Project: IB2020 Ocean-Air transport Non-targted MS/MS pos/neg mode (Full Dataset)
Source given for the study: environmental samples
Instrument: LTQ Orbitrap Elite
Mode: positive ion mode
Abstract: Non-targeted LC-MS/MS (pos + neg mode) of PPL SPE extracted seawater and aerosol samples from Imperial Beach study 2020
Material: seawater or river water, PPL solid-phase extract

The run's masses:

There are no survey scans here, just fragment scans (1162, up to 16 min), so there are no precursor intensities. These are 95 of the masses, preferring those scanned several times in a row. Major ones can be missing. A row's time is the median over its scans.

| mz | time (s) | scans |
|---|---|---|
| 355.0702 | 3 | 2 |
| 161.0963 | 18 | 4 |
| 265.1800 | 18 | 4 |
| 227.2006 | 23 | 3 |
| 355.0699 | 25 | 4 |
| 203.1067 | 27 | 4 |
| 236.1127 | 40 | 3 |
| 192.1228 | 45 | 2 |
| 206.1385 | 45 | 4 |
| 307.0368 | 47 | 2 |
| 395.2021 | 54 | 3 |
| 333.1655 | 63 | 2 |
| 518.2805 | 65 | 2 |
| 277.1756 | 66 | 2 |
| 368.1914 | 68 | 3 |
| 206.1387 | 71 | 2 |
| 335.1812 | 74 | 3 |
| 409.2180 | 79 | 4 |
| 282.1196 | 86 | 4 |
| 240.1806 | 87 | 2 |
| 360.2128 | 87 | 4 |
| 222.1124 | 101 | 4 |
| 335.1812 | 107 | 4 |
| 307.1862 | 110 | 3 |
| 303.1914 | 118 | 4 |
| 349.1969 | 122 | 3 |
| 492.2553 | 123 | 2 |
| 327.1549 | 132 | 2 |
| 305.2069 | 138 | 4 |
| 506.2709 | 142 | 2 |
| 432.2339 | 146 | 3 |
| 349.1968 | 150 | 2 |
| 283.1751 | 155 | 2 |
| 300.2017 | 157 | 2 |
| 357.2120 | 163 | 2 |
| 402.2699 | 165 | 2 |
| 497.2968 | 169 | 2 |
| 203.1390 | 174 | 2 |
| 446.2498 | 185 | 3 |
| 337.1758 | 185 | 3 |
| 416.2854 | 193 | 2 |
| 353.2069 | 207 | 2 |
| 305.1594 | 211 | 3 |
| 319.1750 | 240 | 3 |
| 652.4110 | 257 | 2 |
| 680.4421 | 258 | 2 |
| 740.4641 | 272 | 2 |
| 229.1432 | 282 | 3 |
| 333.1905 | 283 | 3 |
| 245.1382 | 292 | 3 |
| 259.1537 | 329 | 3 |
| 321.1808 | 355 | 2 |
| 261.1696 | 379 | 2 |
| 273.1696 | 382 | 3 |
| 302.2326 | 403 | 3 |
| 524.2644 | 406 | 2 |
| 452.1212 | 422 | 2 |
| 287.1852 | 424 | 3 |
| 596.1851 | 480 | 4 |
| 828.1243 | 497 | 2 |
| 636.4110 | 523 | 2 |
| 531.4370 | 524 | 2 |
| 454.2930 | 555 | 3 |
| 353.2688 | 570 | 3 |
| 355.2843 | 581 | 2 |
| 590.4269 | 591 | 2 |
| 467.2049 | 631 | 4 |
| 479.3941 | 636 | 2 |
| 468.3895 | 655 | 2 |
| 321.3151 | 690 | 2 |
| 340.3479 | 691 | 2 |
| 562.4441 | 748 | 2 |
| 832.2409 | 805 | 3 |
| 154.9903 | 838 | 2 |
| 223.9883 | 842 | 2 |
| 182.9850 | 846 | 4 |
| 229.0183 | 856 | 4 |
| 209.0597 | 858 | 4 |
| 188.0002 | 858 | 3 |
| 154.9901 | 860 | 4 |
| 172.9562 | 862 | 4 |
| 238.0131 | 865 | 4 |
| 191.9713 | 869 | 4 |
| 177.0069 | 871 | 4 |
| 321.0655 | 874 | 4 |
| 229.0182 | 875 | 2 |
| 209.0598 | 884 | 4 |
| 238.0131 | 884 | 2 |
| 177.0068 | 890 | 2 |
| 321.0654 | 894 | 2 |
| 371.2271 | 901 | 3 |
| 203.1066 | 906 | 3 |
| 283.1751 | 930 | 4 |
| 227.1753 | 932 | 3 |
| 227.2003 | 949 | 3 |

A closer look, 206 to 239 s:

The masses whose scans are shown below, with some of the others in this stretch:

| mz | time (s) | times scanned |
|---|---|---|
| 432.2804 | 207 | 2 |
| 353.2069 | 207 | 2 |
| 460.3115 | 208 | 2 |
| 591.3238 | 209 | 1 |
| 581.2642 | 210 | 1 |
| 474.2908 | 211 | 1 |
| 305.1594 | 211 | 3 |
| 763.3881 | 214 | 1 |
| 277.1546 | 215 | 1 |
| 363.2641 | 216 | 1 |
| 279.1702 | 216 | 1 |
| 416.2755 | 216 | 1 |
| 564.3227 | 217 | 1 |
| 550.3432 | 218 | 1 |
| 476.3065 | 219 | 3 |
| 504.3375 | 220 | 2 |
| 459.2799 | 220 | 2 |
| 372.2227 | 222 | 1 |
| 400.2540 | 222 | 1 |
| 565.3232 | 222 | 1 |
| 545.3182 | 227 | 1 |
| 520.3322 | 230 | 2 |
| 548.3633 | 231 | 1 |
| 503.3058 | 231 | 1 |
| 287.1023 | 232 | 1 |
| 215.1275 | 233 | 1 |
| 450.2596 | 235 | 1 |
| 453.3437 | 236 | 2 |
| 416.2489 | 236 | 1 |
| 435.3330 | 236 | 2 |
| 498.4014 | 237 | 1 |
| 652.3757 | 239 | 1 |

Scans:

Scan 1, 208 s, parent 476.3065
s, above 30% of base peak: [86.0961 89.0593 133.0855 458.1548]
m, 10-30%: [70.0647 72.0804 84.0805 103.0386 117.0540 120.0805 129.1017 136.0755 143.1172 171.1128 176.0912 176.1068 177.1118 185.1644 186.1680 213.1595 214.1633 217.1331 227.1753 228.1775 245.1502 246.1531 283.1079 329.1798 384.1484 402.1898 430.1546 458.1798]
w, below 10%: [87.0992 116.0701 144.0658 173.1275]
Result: Tentative composition C20H46NO11+. (p = 0.75).
Peak assignments: 89.0593 = C4H9O2+; 103.0386 = C4H7O3+; 117.0540 = C5H9O3+; 133.0855 = C6H13O3+; 176.0912 = C7H14NO4+; 176.1068 = C11H14NO+; 177.1118 = C8H17O4+; 329.1798 = C13H29O9+

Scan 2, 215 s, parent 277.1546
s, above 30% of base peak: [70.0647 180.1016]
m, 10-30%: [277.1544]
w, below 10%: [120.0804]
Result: [M+H]+ of C15H20N2O3; probably COC(=O)C(Cc1ccccc1)NC(=O)C1CCCN1 or a near isomer. (p = 0.74).
Peak assignments: 70.0647 = C4H8N+; 120.0804 = C8H10N+; 180.1016 = C10H14NO2+ (C5H7NO lost); 277.1544 = C15H21N2O3+ precursor

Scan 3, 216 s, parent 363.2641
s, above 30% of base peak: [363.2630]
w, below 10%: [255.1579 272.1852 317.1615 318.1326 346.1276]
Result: Tentative composition C21H35N2O3+.

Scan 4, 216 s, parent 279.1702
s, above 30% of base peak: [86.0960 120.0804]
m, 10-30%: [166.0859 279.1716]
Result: [M+H]+ of C15H22N2O3; a weak lead is H-Leu-Phe-OH, CC(C)CC(N)C(=O)NC(Cc1ccccc1)C(=O)O or something close to it. (p = 0.53).
Peak assignments: 86.0960 = C5H12N+; 120.0804 = C8H10N+; 166.0859 = C9H12NO2+; 279.1716 = C15H23N2O3+ precursor

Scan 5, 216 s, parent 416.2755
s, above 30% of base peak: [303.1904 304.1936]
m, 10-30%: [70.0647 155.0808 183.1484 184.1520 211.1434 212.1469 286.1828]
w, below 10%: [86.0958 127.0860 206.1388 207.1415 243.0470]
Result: Tentative composition C20H38N3O6+.

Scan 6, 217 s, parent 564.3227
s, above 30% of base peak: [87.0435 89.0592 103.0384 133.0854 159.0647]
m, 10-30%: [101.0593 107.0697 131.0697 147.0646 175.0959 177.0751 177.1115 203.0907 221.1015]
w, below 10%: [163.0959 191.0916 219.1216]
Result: C23H50NO14+; most likely C23H46O14 as [M+NH4]+. No structure assigned. (p = 0.96). Class: Glycerolipids.
Peak assignments: 87.0435 = C4H7O2+; 89.0592 = C4H9O2+; 101.0593 = C5H9O2+; 103.0384 = C4H7O3+; 107.0697 = C4H11O3+; 131.0697 = C6H11O3+; 133.0854 = C6H13O3+; 147.0646 = C6H11O4+; 159.0647 = C7H11O4+; 163.0959 = C7H15O4+; 175.0959 = C8H15O4+; 177.0751 = C7H13O5+; 177.1115 = C8H17O4+; 191.0916 = C8H15O5+; 203.0907 = C9H15O5+; 219.1216 = C10H19O5+; 221.1015 = C9H17O6+

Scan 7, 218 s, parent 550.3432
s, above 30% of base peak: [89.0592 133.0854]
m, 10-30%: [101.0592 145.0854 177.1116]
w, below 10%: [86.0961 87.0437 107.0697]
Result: [M+NH4]+ of C23H48O13; a weak lead is OCCOCCOCCOCC(COCCOCCO)(COCCOCCO)COCCOCCO or something close to it. (p = 0.51).
Peak assignments: 87.0437 = C4H7O2+; 89.0592 = C4H9O2+; 101.0592 = C5H9O2+; 107.0697 = C4H11O3+; 133.0854 = C6H13O3+; 145.0854 = C7H13O3+; 177.1116 = C8H17O4+

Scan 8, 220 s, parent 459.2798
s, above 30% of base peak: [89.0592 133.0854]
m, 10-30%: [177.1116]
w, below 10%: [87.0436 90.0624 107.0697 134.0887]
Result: Likely decaethylene glycol, OCCOCCOCCOCCOCCOCCOCCOCCOCCOCCO (C20H42O11, [M+H]+). (p = 0.72). Class: Organooxygen compounds.
Possible structures for C20H42O11 [M+H]+ (probability): decaethylene glycol, OCCOCCOCCOCCOCCOCCOCCOCCOCCOCCO 0.72; not listed 0.28
Peak assignments: 87.0436 = C4H7O2+; 89.0592 = C4H9O2+ from *CCOCCO; 107.0697 = C4H11O3+ from *OCCOCCO; 133.0854 = C6H13O3+ from *CCOCCOCCO; 177.1116 = C8H17O4+ from *CCOCCOCCOCCO

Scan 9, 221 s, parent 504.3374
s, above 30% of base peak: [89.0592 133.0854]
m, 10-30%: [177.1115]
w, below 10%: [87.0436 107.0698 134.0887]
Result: Tentatively CCOCCOCCOCCOCCOCCOCCOCCOCCOCCOCCO (C22H46O11, [M+NH4]+). (p = 0.64).
Possible structures for C22H46O11 [M+NH4]+ (probability): CCOCCOCCOCCOCCOCCOCCOCCOCCOCCOCCO 0.64; OCCOCCOCCOCCOCCCCOCCOCCOCCOCCOCCO 0.03; not listed 0.33
Peak assignments: 87.0436 = C4H7O2+; 89.0592 = C4H9O2+; 107.0698 = C4H11O3+; 133.0854 = C6H13O3+; 177.1115 = C8H17O4+

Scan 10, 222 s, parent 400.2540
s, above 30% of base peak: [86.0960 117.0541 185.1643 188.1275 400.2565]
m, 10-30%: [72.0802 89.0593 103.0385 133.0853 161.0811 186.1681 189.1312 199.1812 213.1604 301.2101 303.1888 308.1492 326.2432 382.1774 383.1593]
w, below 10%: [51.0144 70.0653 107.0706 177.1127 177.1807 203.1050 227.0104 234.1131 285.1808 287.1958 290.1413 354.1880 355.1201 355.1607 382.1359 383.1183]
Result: The ion is C17H38NO9+. This scan alone may not settle the call. (p = 0.97).
Peak assignments: 89.0593 = C4H9O2+; 103.0385 = C4H7O3+; 107.0706 = C4H11O3+; 117.0541 = C5H9O3+; 133.0853 = C6H13O3+; 161.0811 = C7H13O4+; 188.1275 = C9H18NO3+; 203.1050 = C13H15O2+; 400.2565 = C17H38NO9+ precursor

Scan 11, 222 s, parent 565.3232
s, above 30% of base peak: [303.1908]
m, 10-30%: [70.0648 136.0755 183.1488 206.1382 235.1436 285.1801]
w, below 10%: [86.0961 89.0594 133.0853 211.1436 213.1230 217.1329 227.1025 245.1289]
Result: Tentative composition C23H50NO14+. What was isolated is the M+1 isotope of that ion.

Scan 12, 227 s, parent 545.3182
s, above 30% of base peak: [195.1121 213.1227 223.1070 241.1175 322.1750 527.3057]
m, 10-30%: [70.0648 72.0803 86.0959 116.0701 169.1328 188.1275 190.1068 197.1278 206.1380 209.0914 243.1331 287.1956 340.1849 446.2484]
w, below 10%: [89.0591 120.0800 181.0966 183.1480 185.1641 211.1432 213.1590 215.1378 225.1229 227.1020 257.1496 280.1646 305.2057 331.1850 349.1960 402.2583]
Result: Ranked ion formulas (unconfirmed): C25H45N4O9+ 0.75. If right, neutral C25H44N4O9, [M+H]+. Under C25H45N4O9+: fragments: 527.3057 C25H43N4O8+, 446.2484 C20H36N3O8+, 402.2583 C19H36N3O6+, 349.1960 C15H29N2O7+, 340.1849 C16H26N3O5+, 331.1850 C15H27N2O6+, 322.1750 C16H24N3O4+, 305.2057 C14H29N2O5+, 287.1956 C14H27N2O4+, 280.1646 C14H22N3O3+, 243.1331 C11H19N2O4+, 241.1175 C11H17N2O4+, 227.1020 C10H15N2O4+, 225.1229 C11H17N2O3+, 223.1070 C11H15N2O3+, 215.1378 C10H19N2O3+, 213.1590 C11H21N2O2+, 213.1227 C10H17N2O3+, 211.1432 C11H19N2O2+, 209.0914 C10H13N2O3+, 206.1380 C9H20NO4+, 197.1278 C10H17N2O2+, 195.1121 C10H15N2O2+, 190.1068 C8H16NO4+, 188.1275 C9H18NO3+, 185.1641 C10H21N2O+, 183.1480 C10H19N2O+, 181.0966 C9H13N2O2+, 169.1328 C9H17N2O+, 120.0800 C8H10N+, 116.0701 C5H10NO2+, 89.0591 C4H9O2+, 86.0959 C5H12N+, 72.0803 C4H10N+, 70.0648 C4H8N+. Neutral losses: H2O to 527.3057.

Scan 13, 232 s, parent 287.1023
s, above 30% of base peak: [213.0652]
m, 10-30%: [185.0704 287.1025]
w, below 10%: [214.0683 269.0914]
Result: Tentative composition C15H15N2O4+. (p = 0.57).
Peak assignments: 185.0704 = C11H9N2O+; 213.0652 = C12H9N2O2+ (C3H6O2 lost); 269.0914 = C15H13N2O3+ (H2O lost); 287.1025 = C15H15N2O4+ precursor

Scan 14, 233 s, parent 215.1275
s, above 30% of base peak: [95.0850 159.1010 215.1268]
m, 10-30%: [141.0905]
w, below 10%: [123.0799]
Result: C11H19O4+; most likely C11H18O4 as [M+H]+. No structure assigned. (p = 0.89).
Peak assignments: 95.0850 = C7H11+; 123.0799 = C8H11O+ (C3H8O3 lost); 141.0905 = C8H13O2+ (C3H6O2 lost); 159.1010 = C8H15O3+ (C3H4O lost); 215.1268 = C11H19O4+ precursor

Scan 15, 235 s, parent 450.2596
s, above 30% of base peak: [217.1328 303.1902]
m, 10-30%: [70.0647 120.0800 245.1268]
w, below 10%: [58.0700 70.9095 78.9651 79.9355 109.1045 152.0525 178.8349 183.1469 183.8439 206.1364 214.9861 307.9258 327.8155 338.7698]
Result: Ranked ion formulas (unconfirmed): C23H36N3O6+ 0.11. By mass alone: 120.0800 C8H10N+, 70.0647 C4H8N+.

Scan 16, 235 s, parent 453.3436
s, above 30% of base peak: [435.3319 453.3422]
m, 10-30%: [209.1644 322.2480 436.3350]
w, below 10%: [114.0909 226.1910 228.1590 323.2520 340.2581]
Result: Tentatively O=C1CCCCCNC(=O)CCCCCNC(=O)CCCCCNC(=O)CCCCCN1 (C24H44N4O4, [M+H]+). (p = 0.65). Class: Lactams.
Possible structures for C24H44N4O4 [M+H]+ (probability): O=C1CCCCCNC(=O)CCCCCNC(=O)CCCCCNC(=O)CCCCCN1 0.65; not listed 0.35
Peak assignments: 114.0909 = C6H12NO+; 209.1644 = C12H21N2O+; 226.1910 = C12H24N3O+; 228.1590 = C12H22NO3+; 322.2480 = C18H32N3O2+; 340.2581 = C18H34N3O3+; 435.3319 = C24H43N4O3+ (H2O lost); 453.3422 = C24H45N4O4+ precursor

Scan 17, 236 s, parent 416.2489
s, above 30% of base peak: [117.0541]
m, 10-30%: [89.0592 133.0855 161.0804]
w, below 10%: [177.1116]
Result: Likely COC(=O)COCCOCCOCCOCCOCCOCCOCCO (C17H34O10, [M+NH4]+). (p = 0.70). Class: Carboxylic acids and derivatives.
Possible structures for C17H34O10 [M+NH4]+ (probability): COC(=O)COCCOCCOCCOCCOCCOCCOCCO 0.70; O=C(O)CCOCCOCCOCCOCCOCCOCCOCCO 0.04; not listed 0.26
Peak assignments: 89.0592 = C4H9O2+ from *CCOCCO; 117.0541 = C5H9O3+; 133.0855 = C6H13O3+ from *CCOCCOCCO; 161.0804 = C7H13O4+; 177.1116 = C8H17O4+ from *CCOCCOCCOCCO

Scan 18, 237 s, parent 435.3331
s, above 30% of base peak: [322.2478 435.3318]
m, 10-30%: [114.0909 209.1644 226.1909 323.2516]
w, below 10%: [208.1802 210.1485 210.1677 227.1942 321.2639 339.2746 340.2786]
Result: Elutes with scan 16, and together they fit one molecule, C24H44N4O4, as [M+H]+ there and [M+H-H2O]+ here. The ion is then C24H43N4O3+.
Peak assignments: 114.0909 = C6H12NO+; 208.1802 = C12H22N3+; 209.1644 = C12H21N2O+; 210.1485 = C12H20NO2+; 226.1909 = C12H24N3O+; 321.2639 = C18H33N4O+; 322.2478 = C18H32N3O2+; 339.2746 = C18H35N4O2+ (C6H8O lost); 435.3318 = C24H43N4O3+ precursor

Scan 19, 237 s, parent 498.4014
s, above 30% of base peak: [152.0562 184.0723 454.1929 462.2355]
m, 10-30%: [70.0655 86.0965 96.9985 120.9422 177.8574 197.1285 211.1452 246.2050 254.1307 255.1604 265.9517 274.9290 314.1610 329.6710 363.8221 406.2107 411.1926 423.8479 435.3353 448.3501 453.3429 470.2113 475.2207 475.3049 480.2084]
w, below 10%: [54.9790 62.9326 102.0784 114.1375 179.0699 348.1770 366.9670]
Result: Neutral losses: C2H7N to 453.3429. By mass alone: 86.0965 C5H12N+.

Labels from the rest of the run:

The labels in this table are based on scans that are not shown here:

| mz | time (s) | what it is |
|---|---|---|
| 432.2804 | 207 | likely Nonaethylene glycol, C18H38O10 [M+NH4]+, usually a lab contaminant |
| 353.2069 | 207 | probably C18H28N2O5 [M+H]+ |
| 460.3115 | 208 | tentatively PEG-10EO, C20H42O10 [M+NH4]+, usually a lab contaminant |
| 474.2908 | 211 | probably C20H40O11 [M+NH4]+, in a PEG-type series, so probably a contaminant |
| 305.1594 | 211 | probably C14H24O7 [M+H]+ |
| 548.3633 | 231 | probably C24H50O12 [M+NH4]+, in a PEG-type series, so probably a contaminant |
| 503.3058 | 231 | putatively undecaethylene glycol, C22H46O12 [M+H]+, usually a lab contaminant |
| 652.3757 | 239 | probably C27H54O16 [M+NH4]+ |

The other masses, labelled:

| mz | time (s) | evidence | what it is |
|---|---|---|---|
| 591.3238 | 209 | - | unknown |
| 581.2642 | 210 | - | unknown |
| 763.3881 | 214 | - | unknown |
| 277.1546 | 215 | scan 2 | likely COC(=O)C(Cc1ccccc1)NC(=O)C1CCCN1 or an isomer, C15H20N2O3 [M+H]+ |
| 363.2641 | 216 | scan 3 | tentatively C21H35N2O3+ |
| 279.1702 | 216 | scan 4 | tentatively H-Leu-Phe-OH or an isomer, C15H22N2O3 [M+H]+ |
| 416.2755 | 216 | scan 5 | tentatively C20H38N3O6+ |
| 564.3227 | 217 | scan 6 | probably C23H46O14 [M+NH4]+ |
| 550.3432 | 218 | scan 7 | tentatively OCCOCCOCCOCC(COCCOCCO)(COCCOCCO)COCCOCCO or an isomer, C23H48O13 [M+NH4]+, usually a lab contaminant |
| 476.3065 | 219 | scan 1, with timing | probably [M+NH4]+ of the molecule that gives 459.2799 (likely decaethylene glycol), usually a lab contaminant |
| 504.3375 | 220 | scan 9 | tentatively CCOCCOCCOCCOCCOCCOCCOCCOCCOCCOCCO, C22H46O11 [M+NH4]+, usually a lab contaminant |
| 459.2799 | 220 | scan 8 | likely decaethylene glycol, C20H42O11 [M+H]+, usually a lab contaminant |
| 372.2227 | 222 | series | likely a PEG-type polymer or detergent, one of a series with steps of C2H4O |
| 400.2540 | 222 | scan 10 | probably C17H38NO9+ |
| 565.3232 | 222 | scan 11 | perhaps an isotope peak of C23H50NO14+ |
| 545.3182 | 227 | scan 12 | unknown |
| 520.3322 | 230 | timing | probably [M+NH4]+ of the molecule that gives 503.3058 (putatively undecaethylene glycol), usually a lab contaminant |
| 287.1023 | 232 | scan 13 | tentatively C15H15N2O4+ |
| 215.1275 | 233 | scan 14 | probably C11H18O4 [M+H]+ |
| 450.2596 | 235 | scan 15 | unknown |
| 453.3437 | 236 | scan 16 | tentatively O=C1CCCCCNC(=O)CCCCCNC(=O)CCCCCNC(=O)CCCCCN1, C24H44N4O4 [M+H]+, usually a lab contaminant |
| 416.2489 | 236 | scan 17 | likely COC(=O)COCCOCCOCCOCCOCCOCCOCCO, C17H34O10 [M+NH4]+, usually a lab contaminant |
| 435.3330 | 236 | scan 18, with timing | probably [M+H-H2O]+ of the molecule that gives 453.3437 (tentatively O=C1CCCCCNC(=O)CCCCCNC(=O)CCCCCNC(=O)CCCCCN1), usually a lab contaminant |
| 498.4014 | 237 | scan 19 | unknown |

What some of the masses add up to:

- At 220 s, 2 masses probably come from one molecule, likely decaethylene glycol (C20H42O11), usually a lab contaminant: 459.2799 [M+H]+ and 476.3065 [M+NH4]+.
- At 231 s, 2 masses probably come from one molecule, putatively undecaethylene glycol (C22H46O12), usually a lab contaminant: 503.3058 [M+H]+ and 520.3322 [M+NH4]+.
- At 236 s, 2 masses probably come from one molecule, tentatively O=C1CCCCCNC(=O)CCCCCNC(=O)CCCCCNC(=O)CCCCCN1 (C24H44N4O4), usually a lab contaminant: 453.3437 [M+H]+ and 435.3330 [M+H-H2O]+.